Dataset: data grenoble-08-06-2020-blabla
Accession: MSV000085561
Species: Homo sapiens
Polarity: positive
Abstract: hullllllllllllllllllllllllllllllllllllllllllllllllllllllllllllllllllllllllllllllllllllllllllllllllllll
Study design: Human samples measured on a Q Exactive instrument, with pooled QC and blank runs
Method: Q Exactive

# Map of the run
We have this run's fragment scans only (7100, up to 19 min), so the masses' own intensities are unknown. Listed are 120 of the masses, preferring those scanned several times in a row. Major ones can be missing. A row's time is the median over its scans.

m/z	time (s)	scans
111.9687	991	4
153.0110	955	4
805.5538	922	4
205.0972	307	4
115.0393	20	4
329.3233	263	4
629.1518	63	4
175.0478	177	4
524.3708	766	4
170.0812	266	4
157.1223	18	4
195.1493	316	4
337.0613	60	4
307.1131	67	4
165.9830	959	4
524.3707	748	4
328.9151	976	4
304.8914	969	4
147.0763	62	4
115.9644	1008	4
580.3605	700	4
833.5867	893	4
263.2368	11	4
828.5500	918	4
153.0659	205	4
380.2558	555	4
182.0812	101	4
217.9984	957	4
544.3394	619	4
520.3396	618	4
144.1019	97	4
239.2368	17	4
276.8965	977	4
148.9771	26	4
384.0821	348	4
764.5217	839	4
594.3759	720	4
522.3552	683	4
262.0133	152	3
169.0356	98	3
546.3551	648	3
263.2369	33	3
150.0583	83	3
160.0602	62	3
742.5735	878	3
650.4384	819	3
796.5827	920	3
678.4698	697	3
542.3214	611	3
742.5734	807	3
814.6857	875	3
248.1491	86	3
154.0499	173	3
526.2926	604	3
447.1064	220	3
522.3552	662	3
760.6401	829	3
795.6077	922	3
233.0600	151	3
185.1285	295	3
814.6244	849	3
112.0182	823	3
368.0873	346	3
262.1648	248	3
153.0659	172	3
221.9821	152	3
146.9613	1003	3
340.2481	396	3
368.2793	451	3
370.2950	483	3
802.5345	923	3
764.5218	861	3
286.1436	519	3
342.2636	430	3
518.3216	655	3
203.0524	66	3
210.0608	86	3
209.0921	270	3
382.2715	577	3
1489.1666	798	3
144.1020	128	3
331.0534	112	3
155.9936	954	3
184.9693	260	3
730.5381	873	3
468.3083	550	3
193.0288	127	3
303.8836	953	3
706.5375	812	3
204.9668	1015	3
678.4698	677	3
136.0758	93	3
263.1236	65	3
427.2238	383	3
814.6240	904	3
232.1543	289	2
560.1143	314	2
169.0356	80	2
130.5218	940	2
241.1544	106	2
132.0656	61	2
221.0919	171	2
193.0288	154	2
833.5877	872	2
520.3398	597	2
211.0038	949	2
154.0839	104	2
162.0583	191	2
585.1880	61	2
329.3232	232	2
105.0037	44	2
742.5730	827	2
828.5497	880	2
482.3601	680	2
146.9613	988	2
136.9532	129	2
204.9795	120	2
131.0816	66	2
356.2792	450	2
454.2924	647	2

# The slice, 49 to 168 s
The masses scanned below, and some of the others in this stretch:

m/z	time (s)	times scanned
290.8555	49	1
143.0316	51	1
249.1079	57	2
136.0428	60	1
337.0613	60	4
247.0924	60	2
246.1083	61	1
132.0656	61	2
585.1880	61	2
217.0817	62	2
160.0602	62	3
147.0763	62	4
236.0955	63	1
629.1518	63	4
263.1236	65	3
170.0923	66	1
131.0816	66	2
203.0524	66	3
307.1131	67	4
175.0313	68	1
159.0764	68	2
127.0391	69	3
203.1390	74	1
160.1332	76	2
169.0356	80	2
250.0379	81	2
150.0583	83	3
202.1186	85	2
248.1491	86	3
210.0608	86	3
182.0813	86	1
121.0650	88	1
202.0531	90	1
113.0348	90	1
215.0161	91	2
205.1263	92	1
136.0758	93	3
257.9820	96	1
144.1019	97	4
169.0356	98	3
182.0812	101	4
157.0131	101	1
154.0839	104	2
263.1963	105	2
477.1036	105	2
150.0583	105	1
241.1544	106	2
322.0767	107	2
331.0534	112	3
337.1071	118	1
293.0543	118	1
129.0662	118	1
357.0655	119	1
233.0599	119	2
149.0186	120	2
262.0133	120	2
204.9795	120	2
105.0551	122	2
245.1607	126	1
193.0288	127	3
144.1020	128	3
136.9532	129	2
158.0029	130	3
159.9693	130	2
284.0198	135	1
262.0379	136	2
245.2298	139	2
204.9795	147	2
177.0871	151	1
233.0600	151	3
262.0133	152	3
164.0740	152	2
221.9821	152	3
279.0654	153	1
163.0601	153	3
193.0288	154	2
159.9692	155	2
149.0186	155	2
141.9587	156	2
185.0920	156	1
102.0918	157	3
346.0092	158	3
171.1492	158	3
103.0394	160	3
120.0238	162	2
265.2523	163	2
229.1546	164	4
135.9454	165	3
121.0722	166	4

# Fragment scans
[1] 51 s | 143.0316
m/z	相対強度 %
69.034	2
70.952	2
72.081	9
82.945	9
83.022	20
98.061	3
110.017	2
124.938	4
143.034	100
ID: No confident match or formula.

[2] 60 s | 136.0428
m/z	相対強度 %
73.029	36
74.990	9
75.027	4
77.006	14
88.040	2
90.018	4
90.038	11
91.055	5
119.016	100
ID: Likely Methylcysteine, CSCC(N)C(=O)O (C4H9NO2S, [M+H]+).
Peak formulas, by exact mass: 73.029 = C3H5O2+; 74.990 = C2H3OS+; 77.006 = C2H5OS+; 90.038 = C3H8NS+; 119.016 = C4H7O2S+
Chance of each structure for C4H9NO2S [M+H]+: Methylcysteine, CSCC(N)C(=O)O, p=85%; other, p=15%

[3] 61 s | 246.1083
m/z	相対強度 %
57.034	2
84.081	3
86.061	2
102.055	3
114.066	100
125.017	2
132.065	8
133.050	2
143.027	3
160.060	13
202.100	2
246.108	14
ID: C9H16N3O5+; most likely C9H15N3O5 as [M+H]+. No structure assigned.
Peak formulas, by exact mass: 114.066 = C4H8N3O+; 132.065 = C5H10NO3+; 160.060 = C6H10NO4+; 246.108 = C9H16N3O5+ precursor

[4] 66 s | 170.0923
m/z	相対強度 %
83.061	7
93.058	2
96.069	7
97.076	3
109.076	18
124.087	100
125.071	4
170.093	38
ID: Likely 1-Methyl-L-histidine, Cn1cnc(CC(N)C(=O)O)c1 (C7H11N3O2, [M+H]+). Likely class: Carboxylic acids and derivatives.
Peak formulas, by exact mass: 83.061 = C4H7N2+ from *c1cn(C)cn1; 109.076 = C6H9N2+; 124.087 = C6H10N3+; 125.071 = C6H9N2O+; 170.093 = C7H12N3O2+ precursor
Chance of each structure for C7H11N3O2 [M+H]+: 1-Methyl-L-histidine, Cn1cnc(CC(N)C(=O)O)c1, p=78%; 3-methylhistidine, Cn1cncc1CC(N)C(=O)O, p=4%; other, p=18%

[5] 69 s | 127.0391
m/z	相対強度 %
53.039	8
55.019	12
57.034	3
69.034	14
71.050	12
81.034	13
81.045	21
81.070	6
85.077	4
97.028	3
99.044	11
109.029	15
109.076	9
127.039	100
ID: Composition C6H7O3+; not identified further.
Peak formulas, by exact mass: 53.039 = C4H5+; 55.019 = C3H3O+; 57.034 = C3H5O+; 69.034 = C4H5O+; 71.050 = C4H7O+; 81.034 = C5H5O+; 97.028 = C5H5O2+; 99.044 = C5H7O2+; 109.029 = C6H5O2+; 127.039 = C6H7O3+ precursor

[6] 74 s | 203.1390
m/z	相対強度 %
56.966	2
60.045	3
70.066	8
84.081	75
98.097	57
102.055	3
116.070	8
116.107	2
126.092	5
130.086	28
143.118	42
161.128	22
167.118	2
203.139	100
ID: Likely N2-acetyl,N6-methyllysine, CNCCCCC(NC(C)=O)C(=O)O (C9H18N2O3, [M+H]+).
Peak formulas, by exact mass: 70.066 = C4H8N+; 84.081 = C5H10N+; 98.097 = C6H12N+; 116.070 = C5H10NO2+; 126.092 = C7H12NO+; 130.086 = C6H12NO2+; 143.118 = C7H15N2O+; 161.128 = C7H17N2O2+; 203.139 = C9H19N2O3+ precursor
Chance of each structure for C9H18N2O3 [M+H]+: N2-acetyl,N6-methyllysine, CNCCCCC(NC(C)=O)C(=O)O, p=74%; other, p=26%

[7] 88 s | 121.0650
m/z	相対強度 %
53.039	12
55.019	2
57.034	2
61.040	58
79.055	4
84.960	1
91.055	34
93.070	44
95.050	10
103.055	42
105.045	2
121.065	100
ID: Composition C8H9O+; not identified further.
Peak formulas, by exact mass: 53.039 = C4H5+; 79.055 = C6H7+; 91.055 = C7H7+; 93.070 = C7H9+; 95.050 = C6H7O+; 103.055 = C8H7+; 121.065 = C8H9O+ precursor

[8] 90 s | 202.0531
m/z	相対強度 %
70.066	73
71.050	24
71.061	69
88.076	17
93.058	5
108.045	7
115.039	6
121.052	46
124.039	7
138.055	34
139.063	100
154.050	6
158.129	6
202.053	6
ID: Best ion formula, uncertain: C8H12NO3S+. This spectrum alone may not be enough to confirm it.
Peak formulas, by exact mass: 70.066 = C4H8N+; 71.050 = C4H7O+; 88.076 = C4H10NO+; 108.045 = C6H6NO+; 115.039 = C5H7O3+; 121.052 = C7H7NO+•; 124.039 = C6H6NO2+; 138.055 = C7H8NO2+; 139.063 = C7H9NO2+•; 154.050 = C7H8NO3+; 202.053 = C8H12NO3S+ precursor

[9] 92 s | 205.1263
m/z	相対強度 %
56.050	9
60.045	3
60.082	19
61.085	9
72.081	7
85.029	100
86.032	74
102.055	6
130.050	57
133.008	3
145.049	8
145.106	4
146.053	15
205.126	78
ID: Composition C9H18NO4+; not identified further. What was isolated is the M+1 isotope of that ion.

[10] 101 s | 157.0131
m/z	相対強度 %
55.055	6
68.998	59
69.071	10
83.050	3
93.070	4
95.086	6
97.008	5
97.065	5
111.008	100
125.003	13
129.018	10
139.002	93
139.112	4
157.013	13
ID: C6H5O5+; most likely C6H4O5 as [M+H]+. No structure assigned.
Peak formulas, by exact mass: 68.998 = C3HO2+; 111.008 = C5H3O3+; 129.018 = C5H5O4+; 157.013 = C6H5O5+ precursor
Chance of each structure for C6H4O5 [M+H]+: 2-hydroxy-6-oxopyran-4-carboxylic acid, O=C(O)c1cc(O)oc(=O)c1, p=11%; 2,5-Furandicarboxylic acid, O=C(O)c1ccc(C(=O)O)o1, p=8%; 4-hydroxy-6-oxopyran-3-carboxylic acid, O=C(O)c1coc(=O)cc1O, p=6%; 4-hydroxy-6-oxopyran-2-carboxylic acid, O=C(O)c1cc(O)cc(=O)o1, p=5%; other, p=70%

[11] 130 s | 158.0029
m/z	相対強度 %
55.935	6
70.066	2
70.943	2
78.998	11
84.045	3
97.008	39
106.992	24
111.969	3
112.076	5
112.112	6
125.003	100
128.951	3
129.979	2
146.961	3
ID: No annotation.

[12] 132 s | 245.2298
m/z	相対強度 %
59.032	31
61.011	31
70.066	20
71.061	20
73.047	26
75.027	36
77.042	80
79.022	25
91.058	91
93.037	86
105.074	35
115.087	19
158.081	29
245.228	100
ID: Unassigned.

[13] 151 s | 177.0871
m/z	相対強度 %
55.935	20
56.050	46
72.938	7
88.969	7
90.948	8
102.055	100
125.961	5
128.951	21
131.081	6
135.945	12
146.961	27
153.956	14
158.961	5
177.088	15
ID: Likely Ethylenediaminediacetic acid, O=C(O)CNCCNCC(=O)O (C6H12N2O4, [M+H]+).
Peak formulas, by exact mass: 56.050 = C3H6N+; 102.055 = C4H8NO2+ from *CCNCC(=O)O; 131.081 = C5H11N2O2+; 177.088 = C6H13N2O4+ precursor
Chance of each structure for C6H12N2O4 [M+H]+: Ethylenediaminediacetic acid, O=C(O)CNCCNCC(=O)O, p=70%; 2-amino-4-(2-aminoacetyl)oxybutanoic acid, NCC(=O)OCCC(N)C(=O)O, p=5%; other, p=25%

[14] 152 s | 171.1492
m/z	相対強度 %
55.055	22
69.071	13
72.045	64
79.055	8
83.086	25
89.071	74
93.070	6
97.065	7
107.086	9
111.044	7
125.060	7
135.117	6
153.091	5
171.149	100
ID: Tentatively 3-Cyclohexyl-1,1-dimethylurea, CN(C)C(=O)NC1CCCCC1 (C9H18N2O, [M+H]+). A better scan would help confirm this.
Peak formulas, by exact mass: 55.055 = C4H7+; 69.071 = C5H9+; 72.045 = C3H6NO+; 79.055 = C6H7+; 83.086 = C6H11+; 89.071 = C3H9N2O+; 93.070 = C7H9+; 97.065 = C6H9O+; 107.086 = C8H11+; 171.149 = C9H19N2O+ precursor
Chance of each structure for C9H18N2O [M+H]+: 3-Cyclohexyl-1,1-dimethylurea, CN(C)C(=O)NC1CCCCC1, p=51%; other, p=49%

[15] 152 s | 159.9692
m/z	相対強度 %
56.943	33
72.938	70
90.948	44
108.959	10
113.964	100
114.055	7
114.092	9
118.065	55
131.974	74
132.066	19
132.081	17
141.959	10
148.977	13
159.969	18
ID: Likely inorganic or metal-containing ion.

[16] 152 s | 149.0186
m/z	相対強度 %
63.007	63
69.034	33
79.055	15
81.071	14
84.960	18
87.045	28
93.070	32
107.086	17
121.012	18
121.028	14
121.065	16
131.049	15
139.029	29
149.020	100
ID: No annotation.

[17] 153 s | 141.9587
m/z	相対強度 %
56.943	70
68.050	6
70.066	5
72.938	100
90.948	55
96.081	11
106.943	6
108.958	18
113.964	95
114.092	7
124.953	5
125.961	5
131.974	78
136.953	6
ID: Likely inorganic or metal-containing ion.

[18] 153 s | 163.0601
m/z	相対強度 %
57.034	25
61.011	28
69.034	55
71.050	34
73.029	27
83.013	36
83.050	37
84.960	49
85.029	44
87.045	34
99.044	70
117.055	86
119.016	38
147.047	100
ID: Composition C6H11O5+; not identified further.
Peak formulas, by exact mass: 57.034 = C3H5O+; 69.034 = C4H5O+; 71.050 = C4H7O+; 73.029 = C3H5O2+; 83.013 = C4H3O2+; 83.050 = C5H7O+; 85.029 = C4H5O2+; 87.045 = C4H7O2+; 99.044 = C5H7O2+; 117.055 = C5H9O3+

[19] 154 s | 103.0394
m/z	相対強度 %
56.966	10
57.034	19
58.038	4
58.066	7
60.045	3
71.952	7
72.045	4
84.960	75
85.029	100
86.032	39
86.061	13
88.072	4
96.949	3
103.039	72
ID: Best ion formula, uncertain: C4H7O3+.

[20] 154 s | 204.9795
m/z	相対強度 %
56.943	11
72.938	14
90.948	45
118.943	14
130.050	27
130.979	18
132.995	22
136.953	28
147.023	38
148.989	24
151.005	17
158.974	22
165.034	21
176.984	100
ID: Reads as iron adduct ion (FeC5H9O5+).

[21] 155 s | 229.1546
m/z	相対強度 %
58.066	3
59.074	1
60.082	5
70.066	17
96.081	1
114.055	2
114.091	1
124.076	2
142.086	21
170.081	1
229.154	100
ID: Likely Tmap, CC(C(=O)N1CCCC1C(=O)[O-])[N+](C)(C)C (C11H21N2O3, [M]+). Likely class: Carboxylic acids and derivatives.
Peak formulas, by exact mass: 58.066 = C3H8N+; 60.082 = C3H10N+ protonated trimethylamine; 70.066 = C4H8N+ pyrrolinium (proline/pyrrolidine immonium); 114.055 = C5H8NO2+; 124.076 = C7H10NO+; 142.086 = C7H12NO2+; 170.081 = C8H12NO3+; 229.154 = C11H21N2O3+ precursor
Chance of each structure for C11H20N2O3 [M]+: Tmap, CC(C(=O)N1CCCC1C(=O)[O-])[N+](C)(C)C, p=71%; other, p=29%

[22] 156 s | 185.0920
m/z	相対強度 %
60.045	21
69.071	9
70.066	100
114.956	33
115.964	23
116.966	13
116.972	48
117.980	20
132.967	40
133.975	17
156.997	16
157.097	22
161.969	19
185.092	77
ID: Best ion formula, uncertain: C8H13N2O3+. This ion alone may not settle the call.

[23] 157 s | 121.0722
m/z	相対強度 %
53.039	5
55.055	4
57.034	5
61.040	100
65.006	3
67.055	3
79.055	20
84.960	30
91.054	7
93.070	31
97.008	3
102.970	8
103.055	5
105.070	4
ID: Possibly a dimer of the ion at 61.040.

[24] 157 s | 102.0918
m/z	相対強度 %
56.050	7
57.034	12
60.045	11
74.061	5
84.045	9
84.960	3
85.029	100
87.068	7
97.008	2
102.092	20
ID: Best ion formula, uncertain: C5H12NO+. Some main peaks are unassigned, so the spectrum may be mixed.

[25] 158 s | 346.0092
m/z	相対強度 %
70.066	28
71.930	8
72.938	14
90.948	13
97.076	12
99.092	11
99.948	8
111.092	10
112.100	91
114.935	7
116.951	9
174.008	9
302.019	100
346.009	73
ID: Reads as iron adduct ion (FeC10H14N2O8+).

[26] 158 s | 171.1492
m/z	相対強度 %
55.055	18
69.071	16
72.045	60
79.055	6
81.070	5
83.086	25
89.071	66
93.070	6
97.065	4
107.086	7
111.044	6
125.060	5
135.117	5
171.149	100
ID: Tentatively 3-Cyclohexyl-1,1-dimethylurea, CN(C)C(=O)NC1CCCCC1 (C9H18N2O, [M+H]+).
Peak formulas, by exact mass: 55.055 = C4H7+; 69.071 = C5H9+; 72.045 = C3H6NO+; 79.055 = C6H7+; 81.070 = C6H9+; 83.086 = C6H11+; 89.071 = C3H9N2O+; 93.070 = C7H9+; 97.065 = C6H9O+; 107.086 = C8H11+; 171.149 = C9H19N2O+ precursor
Chance of each structure for C9H18N2O [M+H]+: 3-Cyclohexyl-1,1-dimethylurea, CN(C)C(=O)NC1CCCCC1, p=60%; other, p=40%

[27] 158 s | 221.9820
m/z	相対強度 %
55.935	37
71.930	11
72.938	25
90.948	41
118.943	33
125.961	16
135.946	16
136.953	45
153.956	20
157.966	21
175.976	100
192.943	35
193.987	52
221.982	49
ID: Likely inorganic or metal-containing ion.

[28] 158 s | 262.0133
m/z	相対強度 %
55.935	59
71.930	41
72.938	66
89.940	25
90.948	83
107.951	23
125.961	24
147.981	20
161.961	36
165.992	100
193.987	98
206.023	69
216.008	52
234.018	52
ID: Likely inorganic or metal-containing ion.

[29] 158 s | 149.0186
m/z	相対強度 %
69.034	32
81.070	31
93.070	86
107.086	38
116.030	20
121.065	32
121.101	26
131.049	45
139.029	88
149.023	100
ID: Not annotated.

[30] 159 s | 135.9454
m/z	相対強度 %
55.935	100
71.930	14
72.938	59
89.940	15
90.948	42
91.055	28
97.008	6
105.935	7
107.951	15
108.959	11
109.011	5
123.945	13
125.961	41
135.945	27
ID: Likely inorganic or metal-containing ion.

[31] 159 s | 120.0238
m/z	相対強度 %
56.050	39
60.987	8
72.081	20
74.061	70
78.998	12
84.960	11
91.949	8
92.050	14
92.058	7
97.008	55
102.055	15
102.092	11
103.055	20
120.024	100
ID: No confident match or formula.

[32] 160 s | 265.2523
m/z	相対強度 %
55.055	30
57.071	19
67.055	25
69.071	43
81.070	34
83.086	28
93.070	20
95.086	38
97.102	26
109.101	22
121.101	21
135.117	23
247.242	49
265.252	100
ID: Composition C18H33O+; not identified further. Likely class: Fatty Acyls.
Peak formulas, by exact mass: 55.055 = C4H7+; 57.071 = C4H9+; 67.055 = C5H7+; 69.071 = C5H9+; 81.070 = C6H9+; 83.086 = C6H11+; 93.070 = C7H9+; 95.086 = C7H11+; 97.102 = C7H13+; 109.101 = C8H13+; 121.101 = C9H13+; 135.117 = C10H15+; 265.252 = C18H33O+ precursor

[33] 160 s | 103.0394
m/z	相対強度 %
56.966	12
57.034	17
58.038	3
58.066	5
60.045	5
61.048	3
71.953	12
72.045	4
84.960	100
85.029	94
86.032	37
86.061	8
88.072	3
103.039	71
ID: Best ion formula, uncertain: C4H7O3+.

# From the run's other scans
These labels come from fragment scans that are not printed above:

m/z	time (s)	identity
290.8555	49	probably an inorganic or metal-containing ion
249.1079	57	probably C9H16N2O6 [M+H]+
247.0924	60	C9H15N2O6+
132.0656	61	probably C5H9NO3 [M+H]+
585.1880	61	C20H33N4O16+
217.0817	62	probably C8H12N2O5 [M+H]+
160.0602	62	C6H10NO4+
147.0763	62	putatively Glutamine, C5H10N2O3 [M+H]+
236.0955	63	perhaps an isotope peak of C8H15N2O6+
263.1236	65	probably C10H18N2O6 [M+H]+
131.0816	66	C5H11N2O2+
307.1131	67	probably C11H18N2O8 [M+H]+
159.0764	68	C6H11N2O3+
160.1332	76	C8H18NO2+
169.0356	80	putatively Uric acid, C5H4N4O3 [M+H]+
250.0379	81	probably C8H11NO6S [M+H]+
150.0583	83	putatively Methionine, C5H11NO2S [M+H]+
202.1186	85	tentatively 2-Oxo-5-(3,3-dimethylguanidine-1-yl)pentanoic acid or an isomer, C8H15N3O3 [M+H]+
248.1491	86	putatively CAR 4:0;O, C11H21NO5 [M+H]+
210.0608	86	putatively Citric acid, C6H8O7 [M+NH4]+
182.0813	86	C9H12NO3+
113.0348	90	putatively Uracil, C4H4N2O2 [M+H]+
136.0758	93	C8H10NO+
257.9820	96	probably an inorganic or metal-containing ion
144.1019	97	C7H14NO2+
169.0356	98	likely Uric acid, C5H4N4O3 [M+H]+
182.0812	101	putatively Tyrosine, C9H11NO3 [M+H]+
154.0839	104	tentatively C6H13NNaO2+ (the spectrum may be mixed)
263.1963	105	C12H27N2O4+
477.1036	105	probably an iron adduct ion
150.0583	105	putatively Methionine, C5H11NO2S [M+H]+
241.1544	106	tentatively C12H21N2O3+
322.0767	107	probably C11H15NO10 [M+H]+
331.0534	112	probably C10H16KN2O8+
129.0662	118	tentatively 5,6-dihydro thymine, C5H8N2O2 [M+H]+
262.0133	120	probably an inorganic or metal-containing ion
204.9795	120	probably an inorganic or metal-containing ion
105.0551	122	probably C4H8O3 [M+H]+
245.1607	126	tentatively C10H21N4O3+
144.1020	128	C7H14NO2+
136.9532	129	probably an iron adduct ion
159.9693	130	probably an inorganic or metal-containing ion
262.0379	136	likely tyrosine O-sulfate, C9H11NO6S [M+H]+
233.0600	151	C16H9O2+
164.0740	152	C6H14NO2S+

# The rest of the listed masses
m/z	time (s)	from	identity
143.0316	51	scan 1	unknown
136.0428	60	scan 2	likely Methylcysteine, C4H9NO2S [M+H]+
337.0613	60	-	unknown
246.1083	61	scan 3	probably C9H15N3O5 [M+H]+
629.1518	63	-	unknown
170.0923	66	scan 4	likely 1-Methyl-L-histidine, C7H11N3O2 [M+H]+
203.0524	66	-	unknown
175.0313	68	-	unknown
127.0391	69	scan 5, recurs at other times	C6H7O3+ (perhaps background, or a peak's tail)
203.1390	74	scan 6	likely N2-acetyl,N6-methyllysine, C9H18N2O3 [M+H]+
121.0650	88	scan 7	C8H9O+
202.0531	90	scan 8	tentatively C8H12NO3S+
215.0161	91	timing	probably [M+Na]+ of the molecule that gives 210.0608 (putatively Citric acid)
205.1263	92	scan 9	perhaps an isotope peak of C9H18NO4+
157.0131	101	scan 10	probably C6H4O5 [M+H]+
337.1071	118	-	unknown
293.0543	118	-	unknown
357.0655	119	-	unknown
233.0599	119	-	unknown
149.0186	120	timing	probably [M+2Na-H]+ of the molecule that gives 105.0551 (C4H8O3)
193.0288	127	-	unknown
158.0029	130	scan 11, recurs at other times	unknown (perhaps background, or a peak's tail)
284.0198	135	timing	probably [M+Na]+ of the molecule that gives 262.0379 (likely tyrosine O-sulfate)
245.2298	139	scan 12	unknown
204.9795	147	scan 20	probably an iron adduct ion
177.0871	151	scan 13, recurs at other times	likely Ethylenediaminediacetic acid, C6H12N2O4 [M+H]+ (perhaps background, or a peak's tail)
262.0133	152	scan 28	probably an inorganic or metal-containing ion
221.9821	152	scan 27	probably an inorganic or metal-containing ion
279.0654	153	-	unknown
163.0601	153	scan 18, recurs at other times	C6H11O5+ (perhaps background, or a peak's tail)
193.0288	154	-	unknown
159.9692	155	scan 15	probably an inorganic or metal-containing ion
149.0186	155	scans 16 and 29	unknown
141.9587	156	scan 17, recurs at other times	probably an inorganic or metal-containing ion (perhaps background, or a peak's tail)
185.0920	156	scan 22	tentatively C8H13N2O3+
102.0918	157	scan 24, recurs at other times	tentatively C5H12NO+ (the spectrum may be mixed) (perhaps background, or a peak's tail)
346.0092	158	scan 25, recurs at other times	probably an iron adduct ion (perhaps background, or a peak's tail)
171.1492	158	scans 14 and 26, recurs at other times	tentatively 3-Cyclohexyl-1,1-dimethylurea, C9H18N2O [M+H]+ (perhaps background, or a peak's tail)
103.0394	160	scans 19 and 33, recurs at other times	tentatively C4H7O3+ (perhaps background, or a peak's tail)
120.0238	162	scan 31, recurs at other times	unknown (perhaps background, or a peak's tail)
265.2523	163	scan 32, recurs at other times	C18H33O+ (perhaps background, or a peak's tail)
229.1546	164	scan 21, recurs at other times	likely Tmap, C11H21N2O3 [M]+ (perhaps background, or a peak's tail)
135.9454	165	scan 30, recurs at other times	probably an inorganic or metal-containing ion (perhaps background, or a peak's tail)
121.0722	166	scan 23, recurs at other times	unknown (perhaps background, or a peak's tail)

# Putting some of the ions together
- At 86 s, 2 masses probably come from one molecule, putatively Citric acid (C6H8O7): 210.0608 [M+NH4]+ and 215.0161 [M+Na]+.
- At 122 s, 2 masses probably come from one molecule, C4H8O3: 105.0551 [M+H]+ and 149.0186 [M+2Na-H]+.
- At 136 s, 2 masses probably come from one molecule, likely tyrosine O-sulfate (C9H11NO6S): 262.0379 [M+H]+ and 284.0198 [M+Na]+.